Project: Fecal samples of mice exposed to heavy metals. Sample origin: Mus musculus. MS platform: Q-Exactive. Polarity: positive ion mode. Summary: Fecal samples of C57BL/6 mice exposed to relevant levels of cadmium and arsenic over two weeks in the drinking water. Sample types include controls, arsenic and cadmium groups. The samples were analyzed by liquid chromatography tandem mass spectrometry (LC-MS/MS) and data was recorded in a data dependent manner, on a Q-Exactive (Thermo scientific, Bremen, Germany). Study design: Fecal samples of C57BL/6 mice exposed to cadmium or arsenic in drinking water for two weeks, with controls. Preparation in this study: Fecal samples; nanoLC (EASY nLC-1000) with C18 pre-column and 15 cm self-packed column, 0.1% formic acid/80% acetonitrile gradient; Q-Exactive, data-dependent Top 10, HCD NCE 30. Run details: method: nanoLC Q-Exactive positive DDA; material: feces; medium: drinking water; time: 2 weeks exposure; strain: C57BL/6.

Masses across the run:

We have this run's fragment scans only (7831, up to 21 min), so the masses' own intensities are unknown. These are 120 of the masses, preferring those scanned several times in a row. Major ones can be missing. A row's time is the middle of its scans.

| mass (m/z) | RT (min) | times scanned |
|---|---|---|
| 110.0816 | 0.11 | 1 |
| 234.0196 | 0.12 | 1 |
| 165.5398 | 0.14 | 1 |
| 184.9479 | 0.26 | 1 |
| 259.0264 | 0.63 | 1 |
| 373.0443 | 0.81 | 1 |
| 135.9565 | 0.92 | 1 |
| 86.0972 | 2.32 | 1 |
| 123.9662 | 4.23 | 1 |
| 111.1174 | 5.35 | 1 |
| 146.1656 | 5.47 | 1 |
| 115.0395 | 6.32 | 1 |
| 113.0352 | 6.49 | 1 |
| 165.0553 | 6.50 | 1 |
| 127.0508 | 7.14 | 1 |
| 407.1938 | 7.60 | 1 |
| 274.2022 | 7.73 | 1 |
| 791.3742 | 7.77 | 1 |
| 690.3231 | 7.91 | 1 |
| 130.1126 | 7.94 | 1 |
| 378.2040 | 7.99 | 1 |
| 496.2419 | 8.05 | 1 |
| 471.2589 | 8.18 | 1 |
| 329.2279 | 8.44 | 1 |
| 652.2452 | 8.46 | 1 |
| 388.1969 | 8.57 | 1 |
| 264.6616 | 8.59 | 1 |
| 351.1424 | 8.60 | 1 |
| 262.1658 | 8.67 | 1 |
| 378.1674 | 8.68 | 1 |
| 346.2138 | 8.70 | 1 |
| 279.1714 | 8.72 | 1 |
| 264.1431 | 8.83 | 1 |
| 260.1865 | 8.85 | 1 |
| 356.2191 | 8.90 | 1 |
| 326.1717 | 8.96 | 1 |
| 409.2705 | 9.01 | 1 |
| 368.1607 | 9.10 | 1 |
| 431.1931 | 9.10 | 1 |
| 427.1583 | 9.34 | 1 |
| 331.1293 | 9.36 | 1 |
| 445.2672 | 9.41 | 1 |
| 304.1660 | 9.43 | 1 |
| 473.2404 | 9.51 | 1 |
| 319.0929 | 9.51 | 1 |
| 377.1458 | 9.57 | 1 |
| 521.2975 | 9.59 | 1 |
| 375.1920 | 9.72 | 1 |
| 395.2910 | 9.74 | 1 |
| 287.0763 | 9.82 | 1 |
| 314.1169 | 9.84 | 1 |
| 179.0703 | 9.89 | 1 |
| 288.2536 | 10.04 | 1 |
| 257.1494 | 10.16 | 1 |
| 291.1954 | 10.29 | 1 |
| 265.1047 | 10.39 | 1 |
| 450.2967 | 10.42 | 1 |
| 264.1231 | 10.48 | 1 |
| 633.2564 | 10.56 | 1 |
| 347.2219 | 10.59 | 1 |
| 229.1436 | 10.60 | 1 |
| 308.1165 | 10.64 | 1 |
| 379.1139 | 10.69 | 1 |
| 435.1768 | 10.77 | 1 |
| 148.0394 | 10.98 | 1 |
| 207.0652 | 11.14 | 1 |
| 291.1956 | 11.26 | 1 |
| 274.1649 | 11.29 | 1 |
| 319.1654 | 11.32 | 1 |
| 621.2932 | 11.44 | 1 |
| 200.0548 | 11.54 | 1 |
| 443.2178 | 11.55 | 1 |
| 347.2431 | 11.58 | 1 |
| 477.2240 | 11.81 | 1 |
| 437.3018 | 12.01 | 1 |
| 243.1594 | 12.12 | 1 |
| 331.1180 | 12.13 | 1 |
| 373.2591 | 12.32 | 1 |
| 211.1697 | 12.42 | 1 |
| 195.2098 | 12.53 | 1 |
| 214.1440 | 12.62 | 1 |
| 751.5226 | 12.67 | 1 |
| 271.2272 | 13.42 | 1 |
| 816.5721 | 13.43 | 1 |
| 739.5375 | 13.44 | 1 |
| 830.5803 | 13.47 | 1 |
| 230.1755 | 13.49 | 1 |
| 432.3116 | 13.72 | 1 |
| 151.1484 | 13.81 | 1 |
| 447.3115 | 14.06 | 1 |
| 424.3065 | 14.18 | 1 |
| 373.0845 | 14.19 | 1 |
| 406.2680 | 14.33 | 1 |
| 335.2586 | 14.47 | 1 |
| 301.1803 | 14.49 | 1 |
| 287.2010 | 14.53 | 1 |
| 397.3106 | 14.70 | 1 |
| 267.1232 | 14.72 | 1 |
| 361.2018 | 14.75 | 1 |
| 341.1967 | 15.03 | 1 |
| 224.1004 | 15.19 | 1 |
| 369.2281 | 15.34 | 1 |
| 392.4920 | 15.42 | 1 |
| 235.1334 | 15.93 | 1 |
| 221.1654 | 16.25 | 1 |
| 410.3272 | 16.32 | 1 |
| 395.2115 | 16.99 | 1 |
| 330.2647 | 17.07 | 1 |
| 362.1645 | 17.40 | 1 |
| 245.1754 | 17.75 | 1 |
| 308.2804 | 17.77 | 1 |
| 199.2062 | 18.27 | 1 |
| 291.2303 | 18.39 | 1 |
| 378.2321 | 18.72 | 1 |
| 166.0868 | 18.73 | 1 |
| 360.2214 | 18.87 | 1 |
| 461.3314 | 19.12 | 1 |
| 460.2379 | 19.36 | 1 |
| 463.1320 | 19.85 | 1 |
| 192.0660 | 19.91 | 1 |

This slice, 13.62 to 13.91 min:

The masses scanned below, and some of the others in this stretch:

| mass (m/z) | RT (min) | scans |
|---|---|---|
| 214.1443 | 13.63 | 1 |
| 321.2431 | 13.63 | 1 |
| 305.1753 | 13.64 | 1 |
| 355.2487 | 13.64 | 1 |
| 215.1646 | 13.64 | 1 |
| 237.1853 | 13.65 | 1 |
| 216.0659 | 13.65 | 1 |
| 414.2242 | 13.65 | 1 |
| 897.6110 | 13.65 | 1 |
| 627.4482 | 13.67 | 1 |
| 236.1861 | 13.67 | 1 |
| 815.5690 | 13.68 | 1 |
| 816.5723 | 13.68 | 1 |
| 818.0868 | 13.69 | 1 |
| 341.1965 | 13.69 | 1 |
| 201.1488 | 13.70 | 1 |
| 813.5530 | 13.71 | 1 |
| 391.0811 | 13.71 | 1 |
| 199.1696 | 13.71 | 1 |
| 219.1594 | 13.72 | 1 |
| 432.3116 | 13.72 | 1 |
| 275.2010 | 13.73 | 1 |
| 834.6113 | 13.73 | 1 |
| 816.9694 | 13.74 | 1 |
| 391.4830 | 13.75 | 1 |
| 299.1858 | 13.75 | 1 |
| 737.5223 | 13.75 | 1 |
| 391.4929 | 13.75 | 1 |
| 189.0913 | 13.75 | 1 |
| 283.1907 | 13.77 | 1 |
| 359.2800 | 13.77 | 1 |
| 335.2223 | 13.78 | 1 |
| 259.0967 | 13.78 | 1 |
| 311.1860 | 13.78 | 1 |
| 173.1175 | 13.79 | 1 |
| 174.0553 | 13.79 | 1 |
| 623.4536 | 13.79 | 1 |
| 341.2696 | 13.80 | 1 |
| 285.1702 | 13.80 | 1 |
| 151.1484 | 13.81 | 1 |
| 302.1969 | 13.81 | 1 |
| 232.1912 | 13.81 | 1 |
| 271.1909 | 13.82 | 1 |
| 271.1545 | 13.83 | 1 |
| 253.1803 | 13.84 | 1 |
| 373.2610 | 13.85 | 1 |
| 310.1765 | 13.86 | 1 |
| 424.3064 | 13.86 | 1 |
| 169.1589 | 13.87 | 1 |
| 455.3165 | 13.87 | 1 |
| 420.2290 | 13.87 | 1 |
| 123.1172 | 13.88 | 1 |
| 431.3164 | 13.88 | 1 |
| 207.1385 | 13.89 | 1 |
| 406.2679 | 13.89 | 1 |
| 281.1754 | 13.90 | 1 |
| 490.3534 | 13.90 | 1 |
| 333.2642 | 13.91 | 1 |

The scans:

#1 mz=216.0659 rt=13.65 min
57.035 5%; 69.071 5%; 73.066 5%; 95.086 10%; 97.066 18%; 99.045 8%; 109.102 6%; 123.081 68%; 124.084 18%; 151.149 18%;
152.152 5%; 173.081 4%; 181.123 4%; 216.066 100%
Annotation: By mass alone: 73.066 C4H9O+, 69.071 C5H9+, 57.035 C3H5O+. No confident formula. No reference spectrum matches.

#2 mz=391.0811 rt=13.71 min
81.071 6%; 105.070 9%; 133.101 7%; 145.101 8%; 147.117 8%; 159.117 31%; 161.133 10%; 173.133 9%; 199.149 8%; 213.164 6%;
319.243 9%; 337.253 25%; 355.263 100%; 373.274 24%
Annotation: By mass alone: 173.133 C13H17+, 161.133 C12H17+, 159.117 C12H15+, 147.117 C11H15+, 105.070 C8H9+. No confident formula. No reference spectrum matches.

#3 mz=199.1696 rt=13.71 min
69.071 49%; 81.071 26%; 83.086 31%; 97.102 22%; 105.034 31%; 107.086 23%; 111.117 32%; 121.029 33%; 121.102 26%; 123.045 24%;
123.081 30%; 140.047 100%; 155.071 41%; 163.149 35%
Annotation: Mass differences fit 2 H2O to 163.149. Ion C12H23O2+, likely [M+H]+ of C12H22O2; structure open.

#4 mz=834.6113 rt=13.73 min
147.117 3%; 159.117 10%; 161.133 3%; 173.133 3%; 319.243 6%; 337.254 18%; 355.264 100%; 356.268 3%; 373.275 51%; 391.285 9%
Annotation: [2M+NH4]+ of C24H40O5; best candidate, uncertain: Muricholic acid, CC(CCC(=O)O)C1CCC2C3C(O)C(O)C4CC(O)CCC4(C)C3CCC12C. Likely class: Steroids and steroid derivatives. This ion alone may not settle the call.

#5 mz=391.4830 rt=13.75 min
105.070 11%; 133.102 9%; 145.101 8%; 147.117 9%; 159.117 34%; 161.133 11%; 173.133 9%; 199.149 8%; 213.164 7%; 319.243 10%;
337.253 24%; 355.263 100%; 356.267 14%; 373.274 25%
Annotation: By mass alone: 173.133 C13H17+, 161.133 C12H17+, 159.117 C12H15+, 147.117 C11H15+, 105.070 C8H9+. No confident formula. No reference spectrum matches.

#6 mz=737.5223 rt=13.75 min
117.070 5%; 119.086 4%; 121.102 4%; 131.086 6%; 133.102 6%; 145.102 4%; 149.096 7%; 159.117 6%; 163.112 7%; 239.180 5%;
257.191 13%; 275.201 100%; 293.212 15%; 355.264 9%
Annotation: Ranked ion formulas (unconfirmed): C42H73O10+, score 0.75. Top candidate: [M+H]+ of C42H72O10. Assuming C42H73O10+: peaks explained: 293.212 C18H29O3+, 275.201 C18H27O2+. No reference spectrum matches.

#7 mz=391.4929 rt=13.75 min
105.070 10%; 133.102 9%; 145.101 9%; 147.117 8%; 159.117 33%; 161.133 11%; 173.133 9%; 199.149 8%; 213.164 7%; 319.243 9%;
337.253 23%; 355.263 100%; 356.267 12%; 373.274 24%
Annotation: By mass alone: 173.133 C13H17+, 161.133 C12H17+, 159.117 C12H15+, 133.102 C10H13+, 105.070 C8H9+. No confident formula. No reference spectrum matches.

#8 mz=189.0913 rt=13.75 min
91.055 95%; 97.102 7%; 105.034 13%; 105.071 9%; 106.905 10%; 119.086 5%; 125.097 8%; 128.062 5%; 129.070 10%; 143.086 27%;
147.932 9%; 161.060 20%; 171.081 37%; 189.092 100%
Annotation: Assigned ions: 171.081 C12H11O+, 161.060 C10H9O2+, 143.086 C11H11+, 91.055 C7H7+. Ion formula C12H13O2+; adduct and structure open.

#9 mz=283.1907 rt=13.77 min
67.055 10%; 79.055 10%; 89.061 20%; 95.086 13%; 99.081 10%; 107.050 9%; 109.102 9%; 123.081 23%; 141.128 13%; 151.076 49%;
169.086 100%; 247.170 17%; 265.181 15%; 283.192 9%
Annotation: Fragment formulas: 169.086 C9H13O3+, 151.076 C9H11O2+. Ion C16H27O4+, likely [M+H]+ of C16H26O4; structure open.

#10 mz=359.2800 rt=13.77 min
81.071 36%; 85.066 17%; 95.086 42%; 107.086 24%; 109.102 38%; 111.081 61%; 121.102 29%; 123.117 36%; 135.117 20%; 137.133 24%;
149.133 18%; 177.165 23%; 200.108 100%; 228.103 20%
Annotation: Ion C20H39O5+, likely [M+H]+ of C20H38O5; structure open.

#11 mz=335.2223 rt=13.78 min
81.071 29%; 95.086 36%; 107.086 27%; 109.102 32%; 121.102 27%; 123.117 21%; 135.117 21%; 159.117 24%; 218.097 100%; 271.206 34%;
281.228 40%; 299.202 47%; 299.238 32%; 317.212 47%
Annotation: Mass differences fit H2O to 317.212, 2 H2O to 299.202, CH2O2 + H2O to 271.206. Fragment formulas: 317.212 C20H29O3+, 299.202 C20H27O2+. Ion formula C20H31O4+; adduct and structure open.
Candidates for C20H30O4 [M+H]+, with the chance of each:
  CC1(C(=O)O)CCCC2(C)C3CCC4CC3(CCC12)CC4C(=O)O 7%
  Agathic acid, C=C1CCC2C(C)(C(=O)O)CCCC2(C)C1CCC(C)=CC(=O)O 6%
  C=CC1(C)CC(O)C2(CCC3C(C)(C(=O)O)CCCC3(C)C2=O)C1 3%
  not listed 84%

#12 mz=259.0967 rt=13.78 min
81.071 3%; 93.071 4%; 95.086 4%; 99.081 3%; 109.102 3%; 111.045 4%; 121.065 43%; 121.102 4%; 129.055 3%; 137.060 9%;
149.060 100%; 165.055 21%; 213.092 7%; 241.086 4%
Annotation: [M+H]+ of C15H14O4; probably O-Desmethylangolensin, CC(C(=O)c1ccc(O)cc1O)c1ccc(O)cc1 or a near isomer.
Candidates for C15H14O4 [M+H]+, with the chance of each:
  O-Desmethylangolensin, CC(C(=O)c1ccc(O)cc1O)c1ccc(O)cc1 33%
  not listed 67%

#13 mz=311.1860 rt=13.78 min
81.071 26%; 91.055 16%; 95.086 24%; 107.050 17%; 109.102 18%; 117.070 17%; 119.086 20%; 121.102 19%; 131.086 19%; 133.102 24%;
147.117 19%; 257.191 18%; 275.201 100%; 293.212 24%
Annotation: Best ion formula, uncertain: C17H27O5+.

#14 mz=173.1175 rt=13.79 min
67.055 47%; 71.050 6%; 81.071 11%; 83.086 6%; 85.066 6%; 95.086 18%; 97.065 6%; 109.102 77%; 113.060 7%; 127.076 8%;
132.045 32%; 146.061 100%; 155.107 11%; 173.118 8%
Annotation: Mass differences fit H2O to 155.107, CH2O2 + H2O to 109.102. Assigned ions: 109.102 C8H13+, 67.055 C5H7+. Ion C9H17O3+, likely [M+H]+ of C9H16O3; structure open.

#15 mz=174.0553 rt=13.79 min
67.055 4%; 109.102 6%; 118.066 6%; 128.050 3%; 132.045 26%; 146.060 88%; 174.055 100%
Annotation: Ion formula C10H8NO2+; adduct and structure open.
Candidates, with the chance of each:
  (2-oxo-2,3-dihydro-1H-indol-3-yl)acetic acid, O=C(O)CC1C(O)=Nc2ccccc21 as [M+H-H2O]+ 32%
  1,8b-dihydrofuro[2,3-b]indol-2-one, O=C1CC2C(=Nc3ccccc32)O1 as [M+H]+ 4%
  not listed 64%

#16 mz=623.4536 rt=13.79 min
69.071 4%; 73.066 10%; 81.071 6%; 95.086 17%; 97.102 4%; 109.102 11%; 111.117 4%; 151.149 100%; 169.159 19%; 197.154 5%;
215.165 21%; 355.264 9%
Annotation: Ion C36H63O8+, likely [M+H]+ of C36H62O8; structure open.

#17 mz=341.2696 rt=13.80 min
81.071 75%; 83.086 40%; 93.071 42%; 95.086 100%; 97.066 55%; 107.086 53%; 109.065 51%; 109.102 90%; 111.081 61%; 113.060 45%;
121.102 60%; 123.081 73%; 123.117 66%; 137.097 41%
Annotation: Ion C20H37O4+, likely [M+H]+ of C20H36O4; structure open.

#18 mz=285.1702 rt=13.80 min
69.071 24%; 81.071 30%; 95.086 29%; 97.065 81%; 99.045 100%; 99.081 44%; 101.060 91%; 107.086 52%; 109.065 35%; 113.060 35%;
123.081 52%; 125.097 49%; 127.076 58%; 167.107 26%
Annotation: Peaks explained: 127.076 C7H11O2+, 101.060 C5H9O2+, 99.045 C5H7O2+, 97.065 C6H9O+. Ion C15H25O5+, likely [M+H]+ of C15H24O5; structure open.

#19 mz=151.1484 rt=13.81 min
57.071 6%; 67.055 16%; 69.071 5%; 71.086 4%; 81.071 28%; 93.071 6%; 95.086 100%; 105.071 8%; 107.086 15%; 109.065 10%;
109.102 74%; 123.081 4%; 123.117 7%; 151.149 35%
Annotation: Ion formula C11H19+; adduct and structure open.

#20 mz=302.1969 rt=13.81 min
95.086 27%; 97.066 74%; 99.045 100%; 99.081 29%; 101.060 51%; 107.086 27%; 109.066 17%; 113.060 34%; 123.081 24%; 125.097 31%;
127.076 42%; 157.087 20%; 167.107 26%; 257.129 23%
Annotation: Comes out with scan 18, and the two masses fit one molecule, C15H24O5, as [M+H]+ there and [M+NH4]+ here. So this ion is probably C15H28NO5+.

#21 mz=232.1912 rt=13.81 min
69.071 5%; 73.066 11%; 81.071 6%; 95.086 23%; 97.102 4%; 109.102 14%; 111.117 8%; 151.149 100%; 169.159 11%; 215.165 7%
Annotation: Ion formula C12H26NO3+; adduct and structure open.

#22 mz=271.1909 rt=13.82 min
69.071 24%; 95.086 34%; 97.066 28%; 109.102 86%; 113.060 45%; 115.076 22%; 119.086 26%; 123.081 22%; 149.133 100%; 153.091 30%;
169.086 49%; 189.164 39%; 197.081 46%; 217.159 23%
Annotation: Ion C15H27O4+, likely [M+H]+ of C15H26O4; structure open.

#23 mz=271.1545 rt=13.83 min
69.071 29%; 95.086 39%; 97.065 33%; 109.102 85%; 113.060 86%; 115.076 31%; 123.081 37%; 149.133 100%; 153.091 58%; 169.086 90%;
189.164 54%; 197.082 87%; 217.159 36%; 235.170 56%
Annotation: Ion formula C14H23O5+; adduct and structure open.

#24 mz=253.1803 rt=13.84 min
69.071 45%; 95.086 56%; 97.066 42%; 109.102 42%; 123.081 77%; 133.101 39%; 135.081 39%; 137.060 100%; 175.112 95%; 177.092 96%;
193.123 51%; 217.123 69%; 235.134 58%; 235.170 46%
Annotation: Elutes with scan 22, and the two masses fit one molecule, C15H26O4, as [M+H]+ there and [M+H-H2O]+ here. So this ion is probably C15H25O3+.

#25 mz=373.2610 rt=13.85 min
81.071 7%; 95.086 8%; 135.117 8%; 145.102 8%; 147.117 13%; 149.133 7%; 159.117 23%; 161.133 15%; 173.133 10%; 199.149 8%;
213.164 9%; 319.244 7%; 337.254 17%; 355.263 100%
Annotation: Best ion formula, uncertain: C20H37O6+. This ion alone may not settle the call. Much of the strong signal is not assigned to this ion.

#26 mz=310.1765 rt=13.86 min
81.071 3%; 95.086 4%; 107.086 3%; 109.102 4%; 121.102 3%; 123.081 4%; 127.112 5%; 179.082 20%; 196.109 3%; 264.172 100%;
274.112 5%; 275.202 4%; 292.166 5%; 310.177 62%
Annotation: Assigned ions: 292.166 C15H22N3O3+, 264.172 C14H22N3O2+, 179.082 C9H11N2O2+, 127.112 C8H15O+, 123.081 C8H11O+. Ion C15H24N3O4+, likely [M+H]+ of C15H23N3O4; structure open. Likely class: Carboxylic acids and derivatives.

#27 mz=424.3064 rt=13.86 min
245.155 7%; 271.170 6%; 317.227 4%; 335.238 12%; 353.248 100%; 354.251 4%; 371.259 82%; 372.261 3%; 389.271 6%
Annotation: [M+NH4]+ of C24H38O5; probably CC(CCC(=O)O)C1CCC2C3C(=O)C(O)C4CC(O)CCC4(C)C3CCC12C or a near isomer. Likely class: Steroids and steroid derivatives.
Candidates for C24H38O5 [M+NH4]+, with the chance of each:
  CC(CCC(=O)O)C1CCC2C3C(=O)C(O)C4CC(O)CCC4(C)C3CCC12C 14%
  not listed 86%

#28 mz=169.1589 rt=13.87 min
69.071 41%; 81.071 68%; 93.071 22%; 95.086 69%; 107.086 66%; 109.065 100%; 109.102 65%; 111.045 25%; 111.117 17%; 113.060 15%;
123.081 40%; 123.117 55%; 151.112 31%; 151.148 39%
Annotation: Mass differences fit H2O to 151.148, C2H6O to 123.117. Fragment formulas: 95.086 C7H11+, 81.071 C6H9+. Ion C11H21O+, likely [M+H]+ of C11H20O; structure open.

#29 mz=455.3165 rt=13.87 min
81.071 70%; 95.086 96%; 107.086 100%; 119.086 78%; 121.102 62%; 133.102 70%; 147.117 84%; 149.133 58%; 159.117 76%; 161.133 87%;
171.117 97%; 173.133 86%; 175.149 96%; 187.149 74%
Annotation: Level 3: related to the [M+H-H2O]+ ion of Asiatic Acid, CC1CCC2(C(=O)O)CCC3(C)C(=CCC4C5(C)CC(O)C(O)C(C)(CO)C5CCC43C)C2C1C, with -CH4 (-16.0313 Da). Ion formula C29H43O4+. Treat the relationship as a lead only.

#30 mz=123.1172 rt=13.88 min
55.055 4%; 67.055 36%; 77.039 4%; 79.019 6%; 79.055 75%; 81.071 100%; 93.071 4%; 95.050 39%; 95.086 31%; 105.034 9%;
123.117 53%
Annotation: Ion formula C9H15+; adduct and structure open.

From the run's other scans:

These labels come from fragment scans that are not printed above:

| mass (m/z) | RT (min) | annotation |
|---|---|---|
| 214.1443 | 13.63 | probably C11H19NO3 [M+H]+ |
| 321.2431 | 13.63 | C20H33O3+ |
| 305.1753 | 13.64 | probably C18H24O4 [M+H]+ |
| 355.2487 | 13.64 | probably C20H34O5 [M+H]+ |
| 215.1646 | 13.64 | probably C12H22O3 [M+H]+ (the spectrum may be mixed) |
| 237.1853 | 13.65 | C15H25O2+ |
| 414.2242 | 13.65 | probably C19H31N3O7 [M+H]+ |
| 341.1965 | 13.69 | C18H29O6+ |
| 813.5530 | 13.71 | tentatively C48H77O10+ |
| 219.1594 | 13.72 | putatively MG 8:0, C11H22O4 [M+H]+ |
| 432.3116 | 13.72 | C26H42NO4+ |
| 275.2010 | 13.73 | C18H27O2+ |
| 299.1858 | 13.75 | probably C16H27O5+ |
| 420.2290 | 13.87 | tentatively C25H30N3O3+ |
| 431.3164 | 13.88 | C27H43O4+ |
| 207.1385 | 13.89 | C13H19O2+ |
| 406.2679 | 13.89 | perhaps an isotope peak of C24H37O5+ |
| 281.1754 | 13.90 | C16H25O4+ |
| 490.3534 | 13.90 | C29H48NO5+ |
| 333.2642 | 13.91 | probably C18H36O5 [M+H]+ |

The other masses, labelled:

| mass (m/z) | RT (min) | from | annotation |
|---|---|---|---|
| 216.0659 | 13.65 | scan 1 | not assigned |
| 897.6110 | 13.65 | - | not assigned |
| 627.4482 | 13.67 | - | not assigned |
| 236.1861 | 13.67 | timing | probably [M+NH4]+ of the molecule that gives 219.1594 (putatively MG 8:0) |
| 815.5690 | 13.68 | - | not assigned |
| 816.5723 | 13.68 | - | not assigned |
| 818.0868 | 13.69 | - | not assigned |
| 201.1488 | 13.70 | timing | probably [M+H-H2O]+ of the molecule that gives 219.1594 (putatively MG 8:0) |
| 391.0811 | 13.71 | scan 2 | not assigned |
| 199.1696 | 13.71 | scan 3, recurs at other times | probably C12H22O2 [M+H]+ (perhaps background, or a peak's tail) |
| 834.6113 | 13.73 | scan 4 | tentatively Muricholic acid, C24H40O5 [2M+NH4]+ |
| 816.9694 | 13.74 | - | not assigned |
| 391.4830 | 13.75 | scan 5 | not assigned |
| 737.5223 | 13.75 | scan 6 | not assigned |
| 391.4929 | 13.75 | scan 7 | not assigned |
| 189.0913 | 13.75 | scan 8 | C12H13O2+ |
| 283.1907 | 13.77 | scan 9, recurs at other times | probably C16H26O4 [M+H]+ (perhaps background, or a peak's tail) |
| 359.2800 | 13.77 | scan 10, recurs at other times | probably C20H38O5 [M+H]+ (perhaps background, or a peak's tail) |
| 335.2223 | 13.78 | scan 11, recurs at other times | C20H31O4+ (perhaps background, or a peak's tail) |
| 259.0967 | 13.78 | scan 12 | likely O-Desmethylangolensin or an isomer, C15H14O4 [M+H]+ |
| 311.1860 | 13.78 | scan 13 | tentatively C17H27O5+ |
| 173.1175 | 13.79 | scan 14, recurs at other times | probably C9H16O3 [M+H]+ (perhaps background, or a peak's tail) |
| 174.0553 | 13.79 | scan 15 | C10H8NO2+ |
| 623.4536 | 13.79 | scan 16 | probably C36H62O8 [M+H]+ |
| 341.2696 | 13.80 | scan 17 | probably C20H36O4 [M+H]+ |
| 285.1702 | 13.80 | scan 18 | probably C15H24O5 [M+H]+ |
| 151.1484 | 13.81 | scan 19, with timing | probably [M+H-H2O]+ of the molecule that gives 169.1589 (C11H20O) |
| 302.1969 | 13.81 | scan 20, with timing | probably [M+NH4]+ of the molecule that gives 285.1702 (C15H24O5) |
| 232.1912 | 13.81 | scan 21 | C12H26NO3+ |
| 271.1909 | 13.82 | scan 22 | probably C15H26O4 [M+H]+ |
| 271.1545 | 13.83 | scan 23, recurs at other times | C14H23O5+ (perhaps background, or a peak's tail) |
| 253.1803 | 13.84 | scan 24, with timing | probably [M+H-H2O]+ of the molecule that gives 271.1909 (C15H26O4) |
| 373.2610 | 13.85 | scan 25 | tentatively C20H37O6+ (the spectrum may be mixed) |
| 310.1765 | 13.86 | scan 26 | probably C15H23N3O4 [M+H]+ |
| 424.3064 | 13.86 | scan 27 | likely CC(CCC(=O)O)C1CCC2C3C(=O)C(O)C4CC(O)CCC4(C)C3CCC12C or an isomer, C24H38O5 [M+NH4]+ |
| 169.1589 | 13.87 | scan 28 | probably C11H20O [M+H]+ |
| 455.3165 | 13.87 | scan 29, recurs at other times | C29H43O4+ (perhaps background, or a peak's tail) |
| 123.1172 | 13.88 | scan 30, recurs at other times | C9H15+ (perhaps background, or a peak's tail) |

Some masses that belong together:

- At 13.72 min, 3 masses probably come from one molecule, putatively MG 8:0 (C11H22O4): 219.1594 [M+H]+, 236.1861 [M+NH4]+ and 201.1488 [M+H-H2O]+.
- At 13.80 min, 2 masses probably come from one molecule, C15H24O5: 285.1702 [M+H]+ and 302.1969 [M+NH4]+.
- At 13.82 min, 2 masses probably come from one molecule, C15H26O4: 271.1909 [M+H]+ and 253.1803 [M+H-H2O]+.
- At 13.87 min, 2 masses probably come from one molecule, C11H20O: 169.1589 [M+H]+ and 151.1484 [M+H-H2O]+.